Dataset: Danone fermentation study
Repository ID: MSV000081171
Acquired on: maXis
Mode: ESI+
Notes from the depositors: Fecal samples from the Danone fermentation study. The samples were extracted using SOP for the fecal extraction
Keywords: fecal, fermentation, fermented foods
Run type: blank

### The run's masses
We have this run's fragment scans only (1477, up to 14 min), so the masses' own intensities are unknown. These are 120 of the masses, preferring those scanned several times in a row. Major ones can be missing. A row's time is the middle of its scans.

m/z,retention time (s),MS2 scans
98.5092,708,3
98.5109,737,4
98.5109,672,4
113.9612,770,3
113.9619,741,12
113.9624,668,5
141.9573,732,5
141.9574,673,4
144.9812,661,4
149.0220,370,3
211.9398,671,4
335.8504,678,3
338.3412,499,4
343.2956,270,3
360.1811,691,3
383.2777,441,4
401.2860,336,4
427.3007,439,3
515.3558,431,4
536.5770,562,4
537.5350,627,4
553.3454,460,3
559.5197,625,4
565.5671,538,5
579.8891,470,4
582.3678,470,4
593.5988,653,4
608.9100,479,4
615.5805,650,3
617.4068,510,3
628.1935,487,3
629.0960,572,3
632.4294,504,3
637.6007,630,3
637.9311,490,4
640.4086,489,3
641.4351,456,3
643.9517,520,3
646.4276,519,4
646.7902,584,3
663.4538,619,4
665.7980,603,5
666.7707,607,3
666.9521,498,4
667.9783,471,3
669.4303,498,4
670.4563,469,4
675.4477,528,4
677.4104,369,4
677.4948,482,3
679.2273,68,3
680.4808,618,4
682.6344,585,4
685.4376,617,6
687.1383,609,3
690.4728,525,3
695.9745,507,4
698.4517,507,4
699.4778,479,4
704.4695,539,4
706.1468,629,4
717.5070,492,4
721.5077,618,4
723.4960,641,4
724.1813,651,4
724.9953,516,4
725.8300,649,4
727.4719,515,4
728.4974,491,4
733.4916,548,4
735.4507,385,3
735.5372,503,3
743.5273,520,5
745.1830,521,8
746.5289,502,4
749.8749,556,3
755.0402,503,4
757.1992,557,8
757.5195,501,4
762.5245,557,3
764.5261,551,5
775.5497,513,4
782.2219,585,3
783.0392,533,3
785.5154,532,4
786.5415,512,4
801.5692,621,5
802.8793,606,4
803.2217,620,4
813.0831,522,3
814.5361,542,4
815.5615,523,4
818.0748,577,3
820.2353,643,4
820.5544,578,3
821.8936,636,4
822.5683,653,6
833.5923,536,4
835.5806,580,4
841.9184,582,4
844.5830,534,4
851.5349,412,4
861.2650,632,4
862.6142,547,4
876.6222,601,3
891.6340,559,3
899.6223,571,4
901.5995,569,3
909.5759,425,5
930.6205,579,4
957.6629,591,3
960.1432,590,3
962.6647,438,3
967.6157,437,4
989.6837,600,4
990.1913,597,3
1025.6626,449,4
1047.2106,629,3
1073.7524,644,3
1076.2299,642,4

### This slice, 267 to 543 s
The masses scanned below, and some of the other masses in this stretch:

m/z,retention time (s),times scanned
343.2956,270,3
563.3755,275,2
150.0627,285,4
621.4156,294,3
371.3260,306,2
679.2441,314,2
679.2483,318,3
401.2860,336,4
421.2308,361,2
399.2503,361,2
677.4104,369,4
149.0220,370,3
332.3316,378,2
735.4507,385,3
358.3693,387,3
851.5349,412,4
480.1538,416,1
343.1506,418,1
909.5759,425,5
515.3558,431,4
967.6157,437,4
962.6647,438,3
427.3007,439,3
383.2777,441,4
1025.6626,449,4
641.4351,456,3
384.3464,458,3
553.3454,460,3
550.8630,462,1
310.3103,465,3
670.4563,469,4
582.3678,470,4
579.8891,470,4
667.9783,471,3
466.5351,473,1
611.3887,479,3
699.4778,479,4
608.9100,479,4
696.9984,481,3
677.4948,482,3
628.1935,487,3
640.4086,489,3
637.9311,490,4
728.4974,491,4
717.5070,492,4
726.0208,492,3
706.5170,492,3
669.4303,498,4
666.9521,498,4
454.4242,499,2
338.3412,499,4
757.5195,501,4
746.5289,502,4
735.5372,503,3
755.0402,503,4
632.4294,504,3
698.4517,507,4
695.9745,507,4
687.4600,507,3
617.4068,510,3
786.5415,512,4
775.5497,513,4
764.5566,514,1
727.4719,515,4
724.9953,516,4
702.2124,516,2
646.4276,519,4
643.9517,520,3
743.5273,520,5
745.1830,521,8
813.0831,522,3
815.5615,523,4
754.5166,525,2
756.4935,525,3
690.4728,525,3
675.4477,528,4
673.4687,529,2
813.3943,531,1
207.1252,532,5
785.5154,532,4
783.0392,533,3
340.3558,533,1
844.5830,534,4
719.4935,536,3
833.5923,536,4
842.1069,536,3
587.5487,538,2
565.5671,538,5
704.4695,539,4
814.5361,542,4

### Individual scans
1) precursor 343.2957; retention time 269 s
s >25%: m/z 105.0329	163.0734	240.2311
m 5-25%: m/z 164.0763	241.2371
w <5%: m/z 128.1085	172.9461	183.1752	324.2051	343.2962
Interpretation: The ion is C19H39N2O3+. A better scan would help confirm this. Some main peaks are unassigned, so the spectrum may be mixed.

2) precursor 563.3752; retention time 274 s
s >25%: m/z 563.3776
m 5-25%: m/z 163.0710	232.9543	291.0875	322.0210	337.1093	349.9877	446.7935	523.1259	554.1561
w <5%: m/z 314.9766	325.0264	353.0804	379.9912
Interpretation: Ion formula probably C27H56NaO10+. Another ion of the same compound would help confirm this.

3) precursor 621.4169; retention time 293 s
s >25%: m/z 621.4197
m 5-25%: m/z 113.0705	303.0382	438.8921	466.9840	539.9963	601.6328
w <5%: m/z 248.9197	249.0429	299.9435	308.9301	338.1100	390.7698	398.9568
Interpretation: The ion is C30H62NaO11+. Another ion of the same compound would help confirm this.

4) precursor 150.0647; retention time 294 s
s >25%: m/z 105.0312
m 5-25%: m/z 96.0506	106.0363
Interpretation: C7H8N3O+; most likely C7H7N3O as [M+H]+. No structure assigned. (p = 0.79).
Annotated peaks: 105.0312: C5H3N3+•

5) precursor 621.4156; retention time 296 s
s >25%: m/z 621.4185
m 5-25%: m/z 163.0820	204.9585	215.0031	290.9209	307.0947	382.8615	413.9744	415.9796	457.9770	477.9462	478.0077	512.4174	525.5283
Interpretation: Ion formula probably C30H62NaO11+. Another ion of the same compound would help confirm this. Some main peaks are unassigned, so the spectrum may be mixed.

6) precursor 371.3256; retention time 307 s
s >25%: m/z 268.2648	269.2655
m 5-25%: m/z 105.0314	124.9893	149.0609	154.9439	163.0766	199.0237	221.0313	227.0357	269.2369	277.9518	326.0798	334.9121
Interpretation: Ion formula probably C21H43N2O3+. A better scan would help confirm this.

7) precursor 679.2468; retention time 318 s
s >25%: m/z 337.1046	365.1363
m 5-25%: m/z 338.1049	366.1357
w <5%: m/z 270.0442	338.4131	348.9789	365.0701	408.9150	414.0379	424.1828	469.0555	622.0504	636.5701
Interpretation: Tentative formulas, best first: C33H40N2NaO12+, score 0.13. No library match.

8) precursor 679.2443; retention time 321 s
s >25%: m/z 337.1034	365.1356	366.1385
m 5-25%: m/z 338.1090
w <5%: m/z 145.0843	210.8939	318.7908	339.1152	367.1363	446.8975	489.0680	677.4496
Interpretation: No formula scored well. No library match.

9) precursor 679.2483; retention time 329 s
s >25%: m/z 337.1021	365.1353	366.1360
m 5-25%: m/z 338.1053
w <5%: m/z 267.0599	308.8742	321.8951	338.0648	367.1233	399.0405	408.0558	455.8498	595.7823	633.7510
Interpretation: Tentative formulas, best first: C33H40N2NaO12+, score 0.09. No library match.

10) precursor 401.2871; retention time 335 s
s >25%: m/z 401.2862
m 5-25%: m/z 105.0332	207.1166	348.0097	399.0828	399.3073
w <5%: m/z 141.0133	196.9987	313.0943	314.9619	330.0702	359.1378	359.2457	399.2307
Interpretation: The ion is C20H42NaO6+. Another ion of the same compound would help confirm this.

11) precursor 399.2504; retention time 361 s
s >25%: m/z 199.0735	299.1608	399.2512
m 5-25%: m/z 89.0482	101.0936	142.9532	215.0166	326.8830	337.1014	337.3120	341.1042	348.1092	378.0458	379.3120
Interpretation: Tentatively Tri(butoxyethyl)phosphate, CCCCOCCOP(=O)(OCCOCCCC)OCCOCCCC or a related isomer (C18H39O7P, [M+H]+). (p = 0.56). Class: Organic phosphoric acids and derivatives.
Possible structures for C18H39O7P [M+H]+ (probability): Tri(butoxyethyl)phosphate, CCCCOCCOP(=O)(OCCOCCCC)OCCOCCCC: 62%; tris[1-(2-methylpropoxy)ethyl] phosphate, CC(C)COC(C)OP(=O)(OC(C)OCC(C)C)OC(C)OCC(C)C: 9%; none of these: 29%
Annotated peaks: 199.0735: C6H16O5P+; 299.1608: C12H28O6P+; 399.2512: precursor

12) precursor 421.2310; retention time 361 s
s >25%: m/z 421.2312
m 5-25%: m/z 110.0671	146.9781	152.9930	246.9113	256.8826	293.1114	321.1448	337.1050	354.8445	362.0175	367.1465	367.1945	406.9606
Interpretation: Appears at about the same time as scan 11, and together they fit one molecule, C18H39O7P, as [M+H]+ there and [M+Na]+ here. That would make the ion C18H39NaO7P+.

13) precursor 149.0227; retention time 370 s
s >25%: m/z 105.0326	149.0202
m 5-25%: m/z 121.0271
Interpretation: The ion is C8H5O3+. A better scan would help confirm this. (p = 0.92).
Annotated peaks: 105.0326: C7H5O+

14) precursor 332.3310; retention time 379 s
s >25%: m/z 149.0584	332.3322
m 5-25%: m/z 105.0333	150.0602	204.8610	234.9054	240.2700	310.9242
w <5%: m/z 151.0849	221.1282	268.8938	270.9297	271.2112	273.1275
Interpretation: The ion is C23H42N+. A better scan would help confirm this. Some main peaks are unassigned, so the spectrum may be mixed.

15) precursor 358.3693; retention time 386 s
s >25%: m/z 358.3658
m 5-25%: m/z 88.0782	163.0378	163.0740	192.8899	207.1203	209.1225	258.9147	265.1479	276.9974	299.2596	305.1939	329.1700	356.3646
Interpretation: The ion is C22H48NO2+. A better scan would help confirm this.

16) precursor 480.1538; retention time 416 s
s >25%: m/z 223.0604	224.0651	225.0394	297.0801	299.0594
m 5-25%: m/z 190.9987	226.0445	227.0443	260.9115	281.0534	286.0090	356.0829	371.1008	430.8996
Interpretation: No formula scored well. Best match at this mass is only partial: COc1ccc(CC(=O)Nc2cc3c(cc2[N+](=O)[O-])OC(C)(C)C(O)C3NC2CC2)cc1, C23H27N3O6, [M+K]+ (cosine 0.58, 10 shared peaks).

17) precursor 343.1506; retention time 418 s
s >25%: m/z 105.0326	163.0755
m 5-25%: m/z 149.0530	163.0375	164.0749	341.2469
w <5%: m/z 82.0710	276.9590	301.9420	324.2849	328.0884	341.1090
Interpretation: Tentative formulas, best first: C13H28O8P+, score 0.15. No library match.

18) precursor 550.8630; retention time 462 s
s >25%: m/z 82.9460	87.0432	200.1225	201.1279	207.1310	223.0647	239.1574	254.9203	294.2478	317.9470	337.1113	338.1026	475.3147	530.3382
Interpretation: Low-mass fragments fit 87.0432 C4H7O2+. No formula scored well. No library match.

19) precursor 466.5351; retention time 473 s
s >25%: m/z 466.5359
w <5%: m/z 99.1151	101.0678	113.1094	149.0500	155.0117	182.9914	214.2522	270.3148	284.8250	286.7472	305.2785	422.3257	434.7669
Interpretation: Ion formula probably C32H68N+.

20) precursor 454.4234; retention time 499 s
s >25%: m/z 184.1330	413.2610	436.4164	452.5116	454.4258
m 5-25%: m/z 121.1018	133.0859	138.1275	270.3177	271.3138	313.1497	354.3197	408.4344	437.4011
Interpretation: C28H56NO3+; most likely C28H55NO3 as [M+H]+. No structure assigned. A better scan would help confirm this. (p = 0.71).
Possible structures for C28H55NO3 [M+H]+ (probability): 10-(octadecylamino)-10-oxodecanoic acid, CCCCCCCCCCCCCCCCCCNC(=O)CCCCCCCCC(=O)O: 30%; none of these: 70%
Annotated peaks: 121.1018: C9H13+; 138.1275: C9H16N+; 184.1330: C10H18NO2+; 436.4164: C28H54NO2+; 454.4258: precursor

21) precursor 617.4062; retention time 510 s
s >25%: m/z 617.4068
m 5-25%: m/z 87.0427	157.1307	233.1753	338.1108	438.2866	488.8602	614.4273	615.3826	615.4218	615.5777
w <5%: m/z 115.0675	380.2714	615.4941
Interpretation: Ion formula probably C36H57O8+. A better scan would help confirm this.

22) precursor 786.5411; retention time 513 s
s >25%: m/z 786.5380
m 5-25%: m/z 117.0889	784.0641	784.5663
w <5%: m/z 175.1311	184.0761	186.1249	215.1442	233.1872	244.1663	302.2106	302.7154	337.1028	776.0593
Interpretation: Ion formula probably C46H77NO7P+. A better scan would help confirm this.

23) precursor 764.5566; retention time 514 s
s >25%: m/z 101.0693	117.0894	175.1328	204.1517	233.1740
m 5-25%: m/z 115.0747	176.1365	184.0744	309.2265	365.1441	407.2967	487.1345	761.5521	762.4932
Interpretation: Ion formula probably C44H79NO7P+. A better scan would help confirm this.

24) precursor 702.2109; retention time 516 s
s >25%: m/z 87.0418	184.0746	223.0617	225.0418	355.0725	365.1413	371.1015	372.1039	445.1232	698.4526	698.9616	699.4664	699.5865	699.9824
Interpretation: Reads as siloxane background ion. (p = 0.95)

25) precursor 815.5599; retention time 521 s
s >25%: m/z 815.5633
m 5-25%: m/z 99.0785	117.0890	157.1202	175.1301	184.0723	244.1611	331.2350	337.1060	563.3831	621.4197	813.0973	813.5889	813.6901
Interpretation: No formula scored well. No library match.

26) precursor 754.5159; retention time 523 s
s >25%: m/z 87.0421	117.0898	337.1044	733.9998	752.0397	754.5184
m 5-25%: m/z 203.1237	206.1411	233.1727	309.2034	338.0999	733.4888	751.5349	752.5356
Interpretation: No formula scored well. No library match.

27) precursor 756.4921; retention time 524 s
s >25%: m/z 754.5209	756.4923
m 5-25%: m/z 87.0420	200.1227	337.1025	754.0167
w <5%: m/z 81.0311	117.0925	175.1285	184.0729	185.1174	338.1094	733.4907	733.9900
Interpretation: Ion formula probably C40H70NO12+. A better scan would help confirm this.

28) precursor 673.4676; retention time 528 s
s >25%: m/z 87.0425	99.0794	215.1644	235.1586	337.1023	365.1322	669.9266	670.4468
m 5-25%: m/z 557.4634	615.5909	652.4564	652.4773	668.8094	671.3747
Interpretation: Ion formula probably C40H65O8+. A better scan would help confirm this.

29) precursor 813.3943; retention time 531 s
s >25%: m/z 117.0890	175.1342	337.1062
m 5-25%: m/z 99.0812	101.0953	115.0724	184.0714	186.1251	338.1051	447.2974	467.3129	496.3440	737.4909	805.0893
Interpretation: Low-mass fragments fit 99.0812 C6H11O+. No formula scored well. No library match.

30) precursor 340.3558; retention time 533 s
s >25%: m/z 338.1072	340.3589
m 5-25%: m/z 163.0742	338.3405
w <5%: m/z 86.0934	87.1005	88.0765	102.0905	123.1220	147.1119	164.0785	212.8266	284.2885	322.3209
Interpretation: Ion formula probably C22H46NO+.

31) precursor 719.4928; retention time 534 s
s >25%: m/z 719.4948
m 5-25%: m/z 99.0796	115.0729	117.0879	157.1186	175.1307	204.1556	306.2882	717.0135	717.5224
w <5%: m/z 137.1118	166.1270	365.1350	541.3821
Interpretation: No formula scored well. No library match.

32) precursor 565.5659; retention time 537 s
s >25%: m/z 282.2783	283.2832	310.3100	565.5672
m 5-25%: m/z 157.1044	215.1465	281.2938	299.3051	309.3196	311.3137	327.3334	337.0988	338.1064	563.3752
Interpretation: [M+H]+ of C36H72N2O2; probably N-[2-(hexadecanoylamino)ethyl]octadecanamide, CCCCCCCCCCCCCCCCCC(=O)NCCNC(=O)CCCCCCCCCCCCCCC or a near isomer. (p = 0.74). Class: Fatty Acyls. A better scan would help confirm this.
Annotated peaks: 281.2938: C18H37N2+; 282.2783: C18H36NO+; 299.3051: C18H39N2O+; 310.3100: C20H40NO+; 565.5672: precursor

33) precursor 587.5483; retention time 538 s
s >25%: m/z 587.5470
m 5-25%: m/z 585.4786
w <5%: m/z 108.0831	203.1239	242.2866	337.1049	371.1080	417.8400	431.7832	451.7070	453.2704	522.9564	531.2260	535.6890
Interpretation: Comes out with scan 32, and the two masses fit one molecule, C36H72N2O2, as [M+H]+ there and [M+Na]+ here. That would make the ion C36H72N2NaO2+.

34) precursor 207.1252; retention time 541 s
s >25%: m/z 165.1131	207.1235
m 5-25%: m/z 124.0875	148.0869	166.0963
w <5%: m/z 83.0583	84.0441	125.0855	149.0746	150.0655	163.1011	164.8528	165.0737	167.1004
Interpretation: C10H15N4O+; most likely C10H14N4O as [M+H]+. No structure assigned. (p = 0.80).
Annotated peaks: 124.0875: C6H10N3+; 148.0869: C8H10N3+; 150.0655: C7H8N3O+; 165.1131: C8H13N4+; 166.0963: C8H12N3O+; 207.1235: precursor

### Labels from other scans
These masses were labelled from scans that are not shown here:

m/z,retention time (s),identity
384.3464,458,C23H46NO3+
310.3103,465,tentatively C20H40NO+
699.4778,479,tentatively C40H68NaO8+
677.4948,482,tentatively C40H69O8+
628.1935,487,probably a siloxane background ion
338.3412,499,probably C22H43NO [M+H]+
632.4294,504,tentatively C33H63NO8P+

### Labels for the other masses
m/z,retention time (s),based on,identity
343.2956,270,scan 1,probably C19H39N2O3+ (the spectrum may be mixed)
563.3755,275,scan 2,tentatively C27H56NaO10+
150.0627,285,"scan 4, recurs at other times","probably C7H7N3O [M+H]+ (perhaps background, or a peak's tail)"
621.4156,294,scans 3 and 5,probably C30H62NaO11+
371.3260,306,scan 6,tentatively C21H43N2O3+
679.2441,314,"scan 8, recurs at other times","not assigned (perhaps background, or a peak's tail)"
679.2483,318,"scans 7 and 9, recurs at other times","not assigned (perhaps background, or a peak's tail)"
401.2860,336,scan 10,probably C20H42NaO6+
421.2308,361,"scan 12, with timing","probably [M+Na]+ of the molecule that gives 399.2503 (tentatively Tri(butoxyethyl)phosphate or an isomer), usually a lab contaminant"
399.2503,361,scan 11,"tentatively Tri(butoxyethyl)phosphate or an isomer, C18H39O7P [M+H]+, usually a lab contaminant"
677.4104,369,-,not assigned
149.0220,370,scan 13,probably C8H5O3+
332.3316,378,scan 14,probably C23H42N+ (the spectrum may be mixed)
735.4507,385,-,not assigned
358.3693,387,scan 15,probably C22H48NO2+
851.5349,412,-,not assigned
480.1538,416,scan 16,not assigned
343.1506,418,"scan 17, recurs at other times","not assigned (perhaps background, or a peak's tail)"
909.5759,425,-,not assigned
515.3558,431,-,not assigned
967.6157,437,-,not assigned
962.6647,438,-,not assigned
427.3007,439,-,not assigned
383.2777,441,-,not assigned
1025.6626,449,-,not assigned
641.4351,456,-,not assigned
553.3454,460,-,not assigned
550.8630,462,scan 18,not assigned
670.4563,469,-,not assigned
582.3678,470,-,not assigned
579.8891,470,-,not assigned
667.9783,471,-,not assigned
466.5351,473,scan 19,tentatively C32H68N+
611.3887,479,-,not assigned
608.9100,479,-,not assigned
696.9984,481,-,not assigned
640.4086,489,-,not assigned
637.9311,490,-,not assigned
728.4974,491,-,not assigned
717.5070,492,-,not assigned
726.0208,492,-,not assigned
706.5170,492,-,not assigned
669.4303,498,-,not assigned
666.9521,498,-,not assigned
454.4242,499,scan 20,probably C28H55NO3 [M+H]+
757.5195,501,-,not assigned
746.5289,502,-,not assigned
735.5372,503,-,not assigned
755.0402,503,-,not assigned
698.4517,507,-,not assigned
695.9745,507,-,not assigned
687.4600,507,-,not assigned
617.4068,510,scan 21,tentatively C36H57O8+
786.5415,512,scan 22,tentatively C46H77NO7P+
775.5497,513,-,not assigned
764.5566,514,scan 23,tentatively C44H79NO7P+
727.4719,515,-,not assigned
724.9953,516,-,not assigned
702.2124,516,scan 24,probably a siloxane background ion
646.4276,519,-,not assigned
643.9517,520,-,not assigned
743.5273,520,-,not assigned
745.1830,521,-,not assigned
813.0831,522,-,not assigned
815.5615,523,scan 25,not assigned
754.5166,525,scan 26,not assigned
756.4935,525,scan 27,tentatively C40H70NO12+
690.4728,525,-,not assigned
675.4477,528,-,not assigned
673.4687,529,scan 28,tentatively C40H65O8+
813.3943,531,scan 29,not assigned
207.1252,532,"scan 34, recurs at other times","probably C10H14N4O [M+H]+ (perhaps background, or a peak's tail)"
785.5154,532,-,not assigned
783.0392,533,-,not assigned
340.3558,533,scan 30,tentatively C22H46NO+
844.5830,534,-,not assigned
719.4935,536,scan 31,not assigned
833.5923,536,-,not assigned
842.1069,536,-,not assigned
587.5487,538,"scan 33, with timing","probably [M+Na]+ of the molecule that gives 565.5671 (likely N-[2-(hexadecanoylamino)ethyl]octadecanamide or an isomer), usually a lab contaminant"
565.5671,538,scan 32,"likely N-[2-(hexadecanoylamino)ethyl]octadecanamide or an isomer, C36H72N2O2 [M+H]+, usually a lab contaminant"
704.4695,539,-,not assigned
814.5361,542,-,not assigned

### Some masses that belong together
- At 361 s, 2 masses probably come from one molecule, tentatively Tri(butoxyethyl)phosphate or an isomer (C18H39O7P), usually a lab contaminant: 399.2503 [M+H]+ and 421.2308 [M+Na]+.
- At 538 s, 2 masses probably come from one molecule, likely N-[2-(hexadecanoylamino)ethyl]octadecanamide or an isomer (C36H72N2O2), usually a lab contaminant: 565.5671 [M+H]+ and 587.5487 [M+Na]+.